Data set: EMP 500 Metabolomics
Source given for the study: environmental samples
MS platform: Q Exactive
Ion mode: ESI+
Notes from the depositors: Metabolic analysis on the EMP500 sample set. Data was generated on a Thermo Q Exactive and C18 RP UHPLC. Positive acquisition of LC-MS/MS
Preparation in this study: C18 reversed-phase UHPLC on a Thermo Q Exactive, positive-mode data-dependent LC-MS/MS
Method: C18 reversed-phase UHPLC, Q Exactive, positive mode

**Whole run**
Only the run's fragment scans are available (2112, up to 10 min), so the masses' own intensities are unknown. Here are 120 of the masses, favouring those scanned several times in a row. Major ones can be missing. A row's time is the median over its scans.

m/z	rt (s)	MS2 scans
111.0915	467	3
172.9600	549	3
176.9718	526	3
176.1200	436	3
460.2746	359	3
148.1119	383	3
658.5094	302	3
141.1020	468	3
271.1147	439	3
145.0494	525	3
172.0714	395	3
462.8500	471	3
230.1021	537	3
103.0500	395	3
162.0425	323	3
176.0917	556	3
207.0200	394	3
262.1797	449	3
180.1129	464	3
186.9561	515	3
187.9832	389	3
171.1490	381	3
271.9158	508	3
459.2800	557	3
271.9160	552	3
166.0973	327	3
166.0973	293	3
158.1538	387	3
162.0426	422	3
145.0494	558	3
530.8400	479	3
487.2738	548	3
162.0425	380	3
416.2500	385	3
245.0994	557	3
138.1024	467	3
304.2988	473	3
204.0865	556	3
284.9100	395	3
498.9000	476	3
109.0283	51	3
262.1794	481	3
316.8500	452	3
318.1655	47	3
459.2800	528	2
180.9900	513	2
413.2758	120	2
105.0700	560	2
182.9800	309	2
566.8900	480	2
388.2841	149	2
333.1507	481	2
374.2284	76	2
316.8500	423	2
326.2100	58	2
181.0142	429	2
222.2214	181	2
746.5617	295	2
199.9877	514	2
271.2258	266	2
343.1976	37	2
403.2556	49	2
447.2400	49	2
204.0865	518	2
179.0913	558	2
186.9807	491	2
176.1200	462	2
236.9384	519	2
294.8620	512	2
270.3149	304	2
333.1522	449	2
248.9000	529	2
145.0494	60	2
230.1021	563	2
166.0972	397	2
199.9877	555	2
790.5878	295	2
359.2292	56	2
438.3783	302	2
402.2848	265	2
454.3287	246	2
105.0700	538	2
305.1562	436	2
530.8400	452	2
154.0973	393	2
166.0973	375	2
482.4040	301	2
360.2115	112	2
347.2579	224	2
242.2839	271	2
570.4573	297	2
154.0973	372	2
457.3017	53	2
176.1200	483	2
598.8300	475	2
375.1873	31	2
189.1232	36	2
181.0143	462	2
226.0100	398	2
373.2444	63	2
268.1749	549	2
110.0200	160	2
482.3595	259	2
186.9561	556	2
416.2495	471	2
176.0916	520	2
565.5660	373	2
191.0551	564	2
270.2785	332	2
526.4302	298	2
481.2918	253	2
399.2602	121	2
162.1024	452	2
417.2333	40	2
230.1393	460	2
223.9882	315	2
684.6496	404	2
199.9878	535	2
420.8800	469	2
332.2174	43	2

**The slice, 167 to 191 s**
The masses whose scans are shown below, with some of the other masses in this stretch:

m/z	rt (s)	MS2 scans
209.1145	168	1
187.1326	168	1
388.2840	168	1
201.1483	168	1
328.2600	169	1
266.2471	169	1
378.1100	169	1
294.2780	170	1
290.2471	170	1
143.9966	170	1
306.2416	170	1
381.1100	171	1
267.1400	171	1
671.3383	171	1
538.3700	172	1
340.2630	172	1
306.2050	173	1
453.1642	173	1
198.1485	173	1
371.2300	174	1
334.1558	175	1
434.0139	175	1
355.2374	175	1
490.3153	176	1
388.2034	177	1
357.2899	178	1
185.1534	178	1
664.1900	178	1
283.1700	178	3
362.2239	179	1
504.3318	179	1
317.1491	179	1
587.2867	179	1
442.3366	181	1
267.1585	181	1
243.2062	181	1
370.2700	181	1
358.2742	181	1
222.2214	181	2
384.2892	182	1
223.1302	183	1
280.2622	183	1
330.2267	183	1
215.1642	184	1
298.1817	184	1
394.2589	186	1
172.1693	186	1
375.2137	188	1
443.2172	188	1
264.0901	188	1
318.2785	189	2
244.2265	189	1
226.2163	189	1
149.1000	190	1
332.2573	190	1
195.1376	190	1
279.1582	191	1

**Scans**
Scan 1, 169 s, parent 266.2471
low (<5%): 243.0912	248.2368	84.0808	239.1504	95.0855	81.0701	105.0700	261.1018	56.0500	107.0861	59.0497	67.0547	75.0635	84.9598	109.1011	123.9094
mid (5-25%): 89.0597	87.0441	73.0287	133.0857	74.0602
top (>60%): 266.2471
Tentative composition C17H32NO+.

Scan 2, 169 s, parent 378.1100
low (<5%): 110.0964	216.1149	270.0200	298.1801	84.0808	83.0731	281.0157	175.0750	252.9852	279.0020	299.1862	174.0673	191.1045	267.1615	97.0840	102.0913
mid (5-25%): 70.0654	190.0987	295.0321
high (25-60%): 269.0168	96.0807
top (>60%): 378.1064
By mass alone: 110.0964 C7H12N+, 96.0807 C6H10N+, 70.0654 C4H8N+. Formula: undetermined. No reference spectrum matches.

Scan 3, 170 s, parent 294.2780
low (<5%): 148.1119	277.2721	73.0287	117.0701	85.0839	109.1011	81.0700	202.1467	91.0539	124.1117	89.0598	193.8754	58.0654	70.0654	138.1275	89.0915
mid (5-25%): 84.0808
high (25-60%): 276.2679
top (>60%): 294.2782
C19H36NO+; most likely C19H35NO as [M+H]+. No structure assigned.
Annotated peaks: 294.2782 C19H36NO+ precursor; 276.2679 C19H34N+ (H2O lost); 148.1119 C10H14N+; 84.0808 C5H10N+
Structure candidates for C19H35NO [M+H]+, most likely first: 13% 1,1-dicyclohexyl-3-pyrrolidin-1-ylpropan-1-ol, OC(CCN1CCCC1)(C1CCCCC1)C1CCCCC1; 5% CCC(O)C(C)CCC(C)C=C1CC(C)C2CCCN2C1; 5% CCCCC(C=C1CN2CCCC2C(C)(O)C1)CCCC; 3% CCCC(C)CCC(C)C=C1CN2CCCC2C(C)(O)C1 (in silico); 74% something else

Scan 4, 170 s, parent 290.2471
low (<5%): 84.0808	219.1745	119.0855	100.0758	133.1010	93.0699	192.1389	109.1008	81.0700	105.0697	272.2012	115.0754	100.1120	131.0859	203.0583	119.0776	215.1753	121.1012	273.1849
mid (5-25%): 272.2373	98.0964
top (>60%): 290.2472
The ion is C19H32NO+.
Annotated peaks: 290.2472 C19H32NO+ precursor; 272.2373 C19H30N+ (H2O lost); 219.1745 C15H23O+ (C4H9N lost); 192.1389 C12H18NO+ (C7H14 lost); 133.1010 C10H13+ (C9H19NO lost); 131.0859 C10H11+ (C9H21NO lost); 121.1012 C9H13+ (C10H19NO lost); 119.0855 C9H11+ (C10H21NO lost); 109.1008 C8H13+ (C11H19NO lost); 105.0697 C8H9+ (C11H23NO lost); 100.1120 C6H14N+ (C13H18O lost); 100.0758 C5H10NO+ (C14H22 lost); 98.0964 C6H12N+ (C13H20O lost); 93.0699 C7H9+ (C12H23NO lost); 84.0808 C5H10N+; 81.0700 C6H9+
Structure candidates for C19H31NO [M+H]+, most likely first: 9% CC12CCC3C(CC=C4CC(O)CCC43C)C1CCCN2; 6% CC12CCC3C(CCC4CC(=N)CCC43C)C1CCC2O; 4% CC12CCC(O)CC1CCC1C2CCC2(C)C1CC1NC12; 81% something else

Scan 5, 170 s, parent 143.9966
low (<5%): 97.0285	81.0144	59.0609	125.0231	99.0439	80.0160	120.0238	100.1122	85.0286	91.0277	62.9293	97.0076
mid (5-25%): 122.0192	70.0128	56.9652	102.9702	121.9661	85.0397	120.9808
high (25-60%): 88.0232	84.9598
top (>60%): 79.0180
By mass alone: 79.0180 C5H3O+. Formula: undetermined. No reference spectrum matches.

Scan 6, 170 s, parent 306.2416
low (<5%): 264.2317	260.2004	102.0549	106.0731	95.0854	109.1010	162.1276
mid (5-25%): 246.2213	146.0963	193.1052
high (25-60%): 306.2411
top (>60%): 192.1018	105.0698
Tentative composition C19H32NO2+.
Annotated peaks: 306.2411 C19H32NO2+ precursor; 246.2213 C17H28N+ (C2H4O2 lost); 192.1018 C11H14NO2+ (C8H18 lost); 146.0963 C10H12N+ (C9H20O2 lost); 105.0698 C8H9+

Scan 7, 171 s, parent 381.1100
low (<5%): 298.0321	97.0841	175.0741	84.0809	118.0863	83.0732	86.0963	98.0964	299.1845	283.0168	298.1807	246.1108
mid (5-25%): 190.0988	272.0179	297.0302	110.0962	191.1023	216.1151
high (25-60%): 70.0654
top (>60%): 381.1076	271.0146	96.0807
By mass alone: 110.0962 C7H12N+, 96.0807 C6H10N+, 70.0654 C4H8N+. Formula: undetermined. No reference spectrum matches.

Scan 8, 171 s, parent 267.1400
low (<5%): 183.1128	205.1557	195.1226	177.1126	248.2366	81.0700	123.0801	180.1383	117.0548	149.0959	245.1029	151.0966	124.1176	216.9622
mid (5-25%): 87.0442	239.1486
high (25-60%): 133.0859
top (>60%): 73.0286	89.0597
By mass alone: 89.0597 C4H9O2+, 87.0442 C4H7O2+, 73.0286 C3H5O2+. Formula: undetermined. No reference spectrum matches.

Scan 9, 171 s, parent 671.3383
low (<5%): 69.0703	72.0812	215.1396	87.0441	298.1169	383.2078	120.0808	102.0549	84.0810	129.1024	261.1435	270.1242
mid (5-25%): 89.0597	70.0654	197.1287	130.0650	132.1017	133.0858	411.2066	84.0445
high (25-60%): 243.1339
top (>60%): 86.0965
By mass alone: 133.0858 C6H13O3+, 130.0650 C9H8N+, 89.0597 C4H9O2+, 86.0965 C5H12N+, 84.0445 C4H6NO+, 70.0654 C4H8N+. Formula candidates: C32H51N2O13+, score 0.14. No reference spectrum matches.

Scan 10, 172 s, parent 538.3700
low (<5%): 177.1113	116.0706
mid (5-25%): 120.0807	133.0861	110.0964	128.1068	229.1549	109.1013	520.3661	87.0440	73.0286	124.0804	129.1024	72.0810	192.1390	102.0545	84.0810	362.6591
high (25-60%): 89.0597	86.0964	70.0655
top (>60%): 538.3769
By mass alone: 133.0861 C6H13O3+, 129.1024 C6H13N2O+, 120.0807 C8H10N+, 116.0706 C5H10NO2+, 110.0964 C7H12N+, 109.1013 C8H13+, 102.0545 C4H8NO2+, 89.0597 C4H9O2+, 87.0440 C4H7O2+, 86.0964 C5H12N+, 84.0810 C5H10N+, 73.0286 C3H5O2+, 72.0810 C4H10N+, 70.0655 C4H8N+. Formula: undetermined. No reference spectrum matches.

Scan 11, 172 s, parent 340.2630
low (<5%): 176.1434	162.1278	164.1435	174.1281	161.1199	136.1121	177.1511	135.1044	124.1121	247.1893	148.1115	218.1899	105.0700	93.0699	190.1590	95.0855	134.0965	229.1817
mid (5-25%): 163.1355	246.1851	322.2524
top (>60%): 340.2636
C23H34NO+; most likely C23H33NO as [M+H]+. No structure assigned.
Annotated peaks: 340.2636 C23H34NO+ precursor; 322.2524 C23H32N+ (H2O lost); 246.1851 C16H24NO+ (C7H10 lost); 218.1899 C15H24N+ (C8H10O lost); 190.1590 C13H20N+ (C10H14O lost); 177.1511 C12H19N+•; 176.1434 C12H18N+ (C11H16O lost); 174.1281 C12H16N+ (C11H18O lost); 164.1435 C11H18N+ (C12H16O lost); 163.1355 C11H17N+•; 162.1278 C11H16N+ (C12H18O lost); 161.1199 C11H15N+•; 148.1115 C10H14N+ (C13H20O lost); 136.1121 C9H14N+; 135.1044 C9H13N+•; 134.0965 C9H12N+; 124.1121 C8H14N+; 105.0700 C8H9+; 95.0855 C7H11+; 93.0699 C7H9+

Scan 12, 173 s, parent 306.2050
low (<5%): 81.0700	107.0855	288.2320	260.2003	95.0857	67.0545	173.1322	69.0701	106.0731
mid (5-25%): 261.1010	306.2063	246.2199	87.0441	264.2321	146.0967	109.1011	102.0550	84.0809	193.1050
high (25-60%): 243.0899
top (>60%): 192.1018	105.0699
C18H28NO3+; most likely C18H27NO3 as [M+H]+. No structure assigned. Likely class: Carboxylic acids and derivatives.
Annotated peaks: 306.2063 C18H28NO3+ precursor; 192.1018 C11H14NO2+ (C7H14O lost); 146.0967 C10H12N+ (C8H16O3 lost); 109.1011 C8H13+ (C10H15NO3 lost); 107.0855 C8H11+ (C10H17NO3 lost); 105.0699 C8H9+; 102.0550 C4H8NO2+; 87.0441 C4H7O2+; 84.0809 C5H10N+; 81.0700 C6H9+

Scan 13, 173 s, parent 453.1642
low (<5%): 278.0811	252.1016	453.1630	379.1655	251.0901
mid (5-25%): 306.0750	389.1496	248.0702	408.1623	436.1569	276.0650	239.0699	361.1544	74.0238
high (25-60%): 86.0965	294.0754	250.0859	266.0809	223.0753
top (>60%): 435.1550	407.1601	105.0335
C24H25N2O7+; most likely C24H24N2O7 as [M+H]+. No structure assigned.
Annotated peaks: 453.1630 C24H25N2O7+ precursor; 435.1550 C24H23N2O6+ (H2O lost); 407.1601 C23H23N2O5+ (CH2O2 lost); 389.1496 C23H21N2O4+ (CH2O2 + H2O lost); 379.1655 C22H23N2O4+ (C2H2O3 lost); 361.1544 C22H21N2O3+ (C2H4O4 lost); 306.0750 C18H12NO4+ (C6H13NO3 lost); 294.0754 C17H12NO4+ (C7H13NO3 lost); 278.0811 C17H12NO3+ (C7H13NO4 lost); 276.0650 C17H10NO3+ (C7H15NO4 lost); 266.0809 C16H12NO3+ (C8H13NO4 lost); 252.1016 C16H14NO2+; 250.0859 C16H12NO2+; 248.0702 C16H10NO2+; 239.0699 C15H11O3+; 223.0753 C15H11O2+; 105.0335 C7H5O+; 86.0965 C5H12N+; 74.0238 C2H4NO2+

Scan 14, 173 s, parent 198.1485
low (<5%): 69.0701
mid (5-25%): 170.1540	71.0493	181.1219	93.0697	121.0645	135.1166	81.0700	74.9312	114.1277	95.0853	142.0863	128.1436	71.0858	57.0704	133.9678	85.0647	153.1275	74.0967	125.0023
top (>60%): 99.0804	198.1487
The ion is C11H20NO2+.
Annotated peaks: 198.1487 C11H20NO2+ precursor; 181.1219 C11H17O2+ (NH3 lost); 170.1540 C10H20NO+ (CO lost); 153.1275 C10H17O+ (CH3NO lost); 142.0863 C7H12NO2+ (C4H8 lost); 135.1166 C10H15+ (CH5NO2 lost); 128.1436 C8H18N+ (C3H2O2 lost); 121.0645 C8H9O+; 114.1277 C7H16N+ (C4H4O2 lost); 99.0804 C6H11O+ (C5H9NO lost); 95.0853 C7H11+ (C4H9NO2 lost); 93.0697 C7H9+ (C4H11NO2 lost); 85.0647 C5H9O+ (C6H11NO lost); 81.0700 C6H9+ (C5H11NO2 lost); 74.0967 C4H12N+ (C7H8O2 lost); 71.0858 C5H11+ (C6H9NO2 lost); 71.0493 C4H7O+ (C7H13NO lost); 69.0701 C5H9+ (C6H11NO2 lost); 57.0704 C4H9+ (C7H11NO2 lost)

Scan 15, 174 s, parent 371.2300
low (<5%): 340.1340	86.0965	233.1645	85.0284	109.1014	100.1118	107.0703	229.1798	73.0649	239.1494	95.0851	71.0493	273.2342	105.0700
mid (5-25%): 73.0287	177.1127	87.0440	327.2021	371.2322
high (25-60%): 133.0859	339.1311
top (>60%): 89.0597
Likely Octaethylene glycol, OCCOCCOCCOCCOCCOCCOCCOCCO or a close isomer (C16H34O9, [M+H]+).
Annotated peaks: 327.2021 C14H31O8+ (C2H4O lost); 177.1127 C8H17O4+ (C8H18O5 lost); 133.0859 C6H13O3+; 89.0597 C4H9O2+; 87.0440 C4H7O2+; 73.0287 C3H5O2+
Structure candidates for C16H34O9 [M+H]+, most likely first: 45% Octaethylene glycol, OCCOCCOCCOCCOCCOCCOCCOCCO; 55% something else

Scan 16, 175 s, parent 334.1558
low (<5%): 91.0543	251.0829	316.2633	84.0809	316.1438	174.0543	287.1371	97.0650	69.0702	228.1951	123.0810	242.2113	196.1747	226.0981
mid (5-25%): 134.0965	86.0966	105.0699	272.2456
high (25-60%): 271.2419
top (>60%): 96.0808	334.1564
By mass alone: 134.0965 C9H12N+, 105.0699 C8H9+, 96.0808 C6H10N+, 86.0966 C5H12N+. Formula candidates: C17H21FN3O3+, score 0.46; C18H25NO3P+, score 0.12. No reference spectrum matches.

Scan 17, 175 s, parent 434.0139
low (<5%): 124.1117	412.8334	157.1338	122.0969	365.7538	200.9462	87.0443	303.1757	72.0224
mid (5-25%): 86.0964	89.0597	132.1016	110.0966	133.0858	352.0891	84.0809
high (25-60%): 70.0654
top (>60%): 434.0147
By mass alone: 157.1338 C8H17N2O+, 124.1117 C8H14N+, 122.0969 C8H12N+, 110.0966 C7H12N+, 89.0597 C4H9O2+, 87.0443 C4H7O2+, 86.0964 C5H12N+, 84.0809 C5H10N+, 70.0654 C4H8N+. Formula candidates: C11H17NO13PS+, score 0.21. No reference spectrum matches.

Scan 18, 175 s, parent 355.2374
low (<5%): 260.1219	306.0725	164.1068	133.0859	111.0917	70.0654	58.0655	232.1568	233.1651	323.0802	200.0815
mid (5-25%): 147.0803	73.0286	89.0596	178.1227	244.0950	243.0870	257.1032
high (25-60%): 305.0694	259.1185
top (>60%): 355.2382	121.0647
C22H31N2O2+; most likely C22H30N2O2 as [M+H]+. No structure assigned.
Annotated peaks: 355.2382 C22H31N2O2+ precursor; 233.1651 C14H21N2O+ (C8H10O lost); 178.1227 C11H16NO+ (C11H15NO lost); 164.1068 C10H14NO+ (C12H17NO lost); 147.0803 C10H11O+; 121.0647 C8H9O+; 111.0917 C6H11N2+; 73.0286 C3H5O2+; 70.0654 C4H8N+; 58.0655 C3H8N+

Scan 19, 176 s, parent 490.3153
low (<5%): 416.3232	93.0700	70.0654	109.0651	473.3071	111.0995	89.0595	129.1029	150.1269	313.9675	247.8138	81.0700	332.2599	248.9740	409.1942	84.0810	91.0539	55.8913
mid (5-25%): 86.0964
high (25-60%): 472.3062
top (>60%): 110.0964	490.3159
The ion is C28H44NO6+.
Annotated peaks: 490.3159 C28H44NO6+ precursor; 472.3062 C28H42NO5+ (H2O lost); 110.0964 C7H12N+; 86.0964 C5H12N+

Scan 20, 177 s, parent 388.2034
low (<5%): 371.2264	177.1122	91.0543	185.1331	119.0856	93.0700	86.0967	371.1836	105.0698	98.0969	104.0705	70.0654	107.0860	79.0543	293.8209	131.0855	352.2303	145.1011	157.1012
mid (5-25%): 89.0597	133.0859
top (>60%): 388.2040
By mass alone: 133.0859 C6H13O3+, 119.0856 C9H11+, 93.0700 C7H9+, 91.0543 C7H7+, 89.0597 C4H9O2+. Formula: undetermined. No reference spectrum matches.

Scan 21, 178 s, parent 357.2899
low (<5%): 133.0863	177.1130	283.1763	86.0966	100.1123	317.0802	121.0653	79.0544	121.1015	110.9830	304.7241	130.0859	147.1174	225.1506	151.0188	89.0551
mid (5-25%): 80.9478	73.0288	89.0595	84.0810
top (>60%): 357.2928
By mass alone: 147.1174 C11H15+, 133.0863 C6H13O3+, 121.1015 C9H13+, 121.0653 C8H9O+, 100.1123 C6H14N+, 89.0595 C4H9O2+, 86.0966 C5H12N+, 84.0810 C5H10N+, 79.0544 C6H7+, 73.0288 C3H5O2+. Formula: undetermined. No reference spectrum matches.

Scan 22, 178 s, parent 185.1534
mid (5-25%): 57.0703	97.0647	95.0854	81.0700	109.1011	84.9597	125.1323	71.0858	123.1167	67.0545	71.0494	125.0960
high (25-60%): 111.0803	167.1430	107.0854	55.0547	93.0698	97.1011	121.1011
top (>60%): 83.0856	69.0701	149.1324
Likely delta-Undecalactone, CCCCCCC1CCCC(=O)O1 or a close isomer (C11H20O2, [M+H]+).
Annotated peaks: 167.1430 C11H19O+ (H2O lost); 149.1324 C11H17+ (2 H2O lost); 125.1323 C9H17+ (C2H4O2 lost); 125.0960 C8H13O+ (C3H8O lost); 123.1167 C9H15+ (C2H6O2 lost); 121.1011 C9H13+; 111.0803 C7H11O+ (C4H10O lost); 109.1011 C8H13+ (C3H8O2 lost); 107.0854 C8H11+; 97.1011 C7H13+ (C4H8O2 lost); 97.0647 C6H9O+ (C5H12O lost); 95.0854 C7H11+ (C4H10O2 lost); 93.0698 C7H9+; 83.0856 C6H11+ (C5H10O2 lost); 81.0700 C6H9+ (C5H12O2 lost); 71.0858 C5H11+ (C6H10O2 lost); 71.0494 C4H7O+ (C7H14O lost); 69.0701 C5H9+ (C6H12O2 lost); 67.0545 C5H7+ (C6H14O2 lost); 57.0703 C4H9+ (C7H12O2 lost); 55.0547 C4H7+ (C7H14O2 lost)
Structure candidates, most likely first: 31% delta-Undecalactone, CCCCCCC1CCCC(=O)O1 as [M+H]+; 6% 11-hydroxyundecanoic acid, O=C(O)CCCCCCCCCCO as [M+H-H2O]+; 4% CCCCCCC1(C)CCC(=O)O1 as [M+H]+; 59% something else

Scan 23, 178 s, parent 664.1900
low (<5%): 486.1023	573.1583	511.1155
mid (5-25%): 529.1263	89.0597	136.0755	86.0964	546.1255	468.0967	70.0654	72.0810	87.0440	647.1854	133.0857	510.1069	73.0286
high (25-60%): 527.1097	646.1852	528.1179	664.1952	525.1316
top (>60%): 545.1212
By mass alone: 89.0597 C4H9O2+, 87.0440 C4H7O2+, 86.0964 C5H12N+, 73.0286 C3H5O2+, 72.0810 C4H10N+, 70.0654 C4H8N+. Formula candidates: C23H38NO21+, score 0.11. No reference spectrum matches.

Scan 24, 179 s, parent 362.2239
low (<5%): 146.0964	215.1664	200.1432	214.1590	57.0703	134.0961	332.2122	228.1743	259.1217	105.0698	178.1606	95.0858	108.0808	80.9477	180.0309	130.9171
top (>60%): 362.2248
By mass alone: 146.0964 C10H12N+, 134.0961 C9H12N+, 108.0808 C7H10N+, 105.0698 C8H9+, 95.0858 C7H11+, 57.0703 C4H9+. Formula candidates: C21H33NO2P+, score 0.58; C23H28N3O+, score 0.19. If right, neutral C21H32NO2P, [M+H]+. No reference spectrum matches.

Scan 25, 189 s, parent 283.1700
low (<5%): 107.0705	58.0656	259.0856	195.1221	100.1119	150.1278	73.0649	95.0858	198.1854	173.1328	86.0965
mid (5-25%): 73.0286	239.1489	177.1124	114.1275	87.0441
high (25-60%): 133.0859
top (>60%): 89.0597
By mass alone: 133.0859 C6H13O3+, 114.1275 C7H16N+, 89.0597 C4H9O2+, 87.0441 C4H7O2+, 73.0286 C3H5O2+. Formula: undetermined. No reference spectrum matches.

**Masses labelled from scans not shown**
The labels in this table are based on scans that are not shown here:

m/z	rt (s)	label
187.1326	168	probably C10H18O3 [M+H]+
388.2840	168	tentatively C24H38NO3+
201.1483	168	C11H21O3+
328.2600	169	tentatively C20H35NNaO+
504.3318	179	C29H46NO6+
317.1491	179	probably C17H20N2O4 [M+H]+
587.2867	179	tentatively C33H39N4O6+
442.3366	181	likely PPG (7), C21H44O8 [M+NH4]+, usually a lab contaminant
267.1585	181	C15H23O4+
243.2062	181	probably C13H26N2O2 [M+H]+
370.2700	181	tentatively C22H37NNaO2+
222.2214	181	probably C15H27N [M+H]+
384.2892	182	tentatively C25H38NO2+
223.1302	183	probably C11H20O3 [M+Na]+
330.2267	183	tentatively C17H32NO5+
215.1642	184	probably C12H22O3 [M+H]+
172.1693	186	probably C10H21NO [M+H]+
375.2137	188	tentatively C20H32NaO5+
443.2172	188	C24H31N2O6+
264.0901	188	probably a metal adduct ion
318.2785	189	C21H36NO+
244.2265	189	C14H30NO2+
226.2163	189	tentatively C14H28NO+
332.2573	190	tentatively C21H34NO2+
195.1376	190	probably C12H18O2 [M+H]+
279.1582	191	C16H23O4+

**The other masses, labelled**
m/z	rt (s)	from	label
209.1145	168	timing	probably [M+Na]+ of the molecule that gives 187.1326 (C10H18O3)
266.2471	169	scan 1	tentatively C17H32NO+
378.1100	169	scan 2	not assigned
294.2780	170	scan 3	probably C19H35NO [M+H]+
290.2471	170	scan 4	C19H32NO+
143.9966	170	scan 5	not assigned
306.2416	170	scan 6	tentatively C19H32NO2+
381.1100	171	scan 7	not assigned
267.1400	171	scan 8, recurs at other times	not assigned (perhaps background, or a peak's tail)
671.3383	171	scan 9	not assigned
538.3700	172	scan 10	not assigned
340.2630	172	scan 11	probably C23H33NO [M+H]+
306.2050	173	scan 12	probably C18H27NO3 [M+H]+
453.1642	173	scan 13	probably C24H24N2O7 [M+H]+
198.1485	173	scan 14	C11H20NO2+
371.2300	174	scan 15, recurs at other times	likely Octaethylene glycol or an isomer, C16H34O9 [M+H]+, usually a lab contaminant (perhaps background, or a peak's tail)
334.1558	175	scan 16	not assigned
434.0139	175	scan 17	not assigned
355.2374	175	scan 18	probably C22H30N2O2 [M+H]+
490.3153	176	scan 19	C28H44NO6+
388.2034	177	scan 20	not assigned
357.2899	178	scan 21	not assigned
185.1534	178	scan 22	likely delta-Undecalactone or an isomer, C11H20O2 [M+H]+
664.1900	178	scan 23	not assigned
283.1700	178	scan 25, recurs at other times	not assigned (perhaps background, or a peak's tail)
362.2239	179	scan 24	not assigned
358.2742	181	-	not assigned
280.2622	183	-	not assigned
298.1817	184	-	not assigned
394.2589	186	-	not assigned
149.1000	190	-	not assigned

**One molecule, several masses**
- At 168 s, 2 masses probably come from one molecule, C10H18O3: 187.1326 [M+H]+ and 209.1145 [M+Na]+.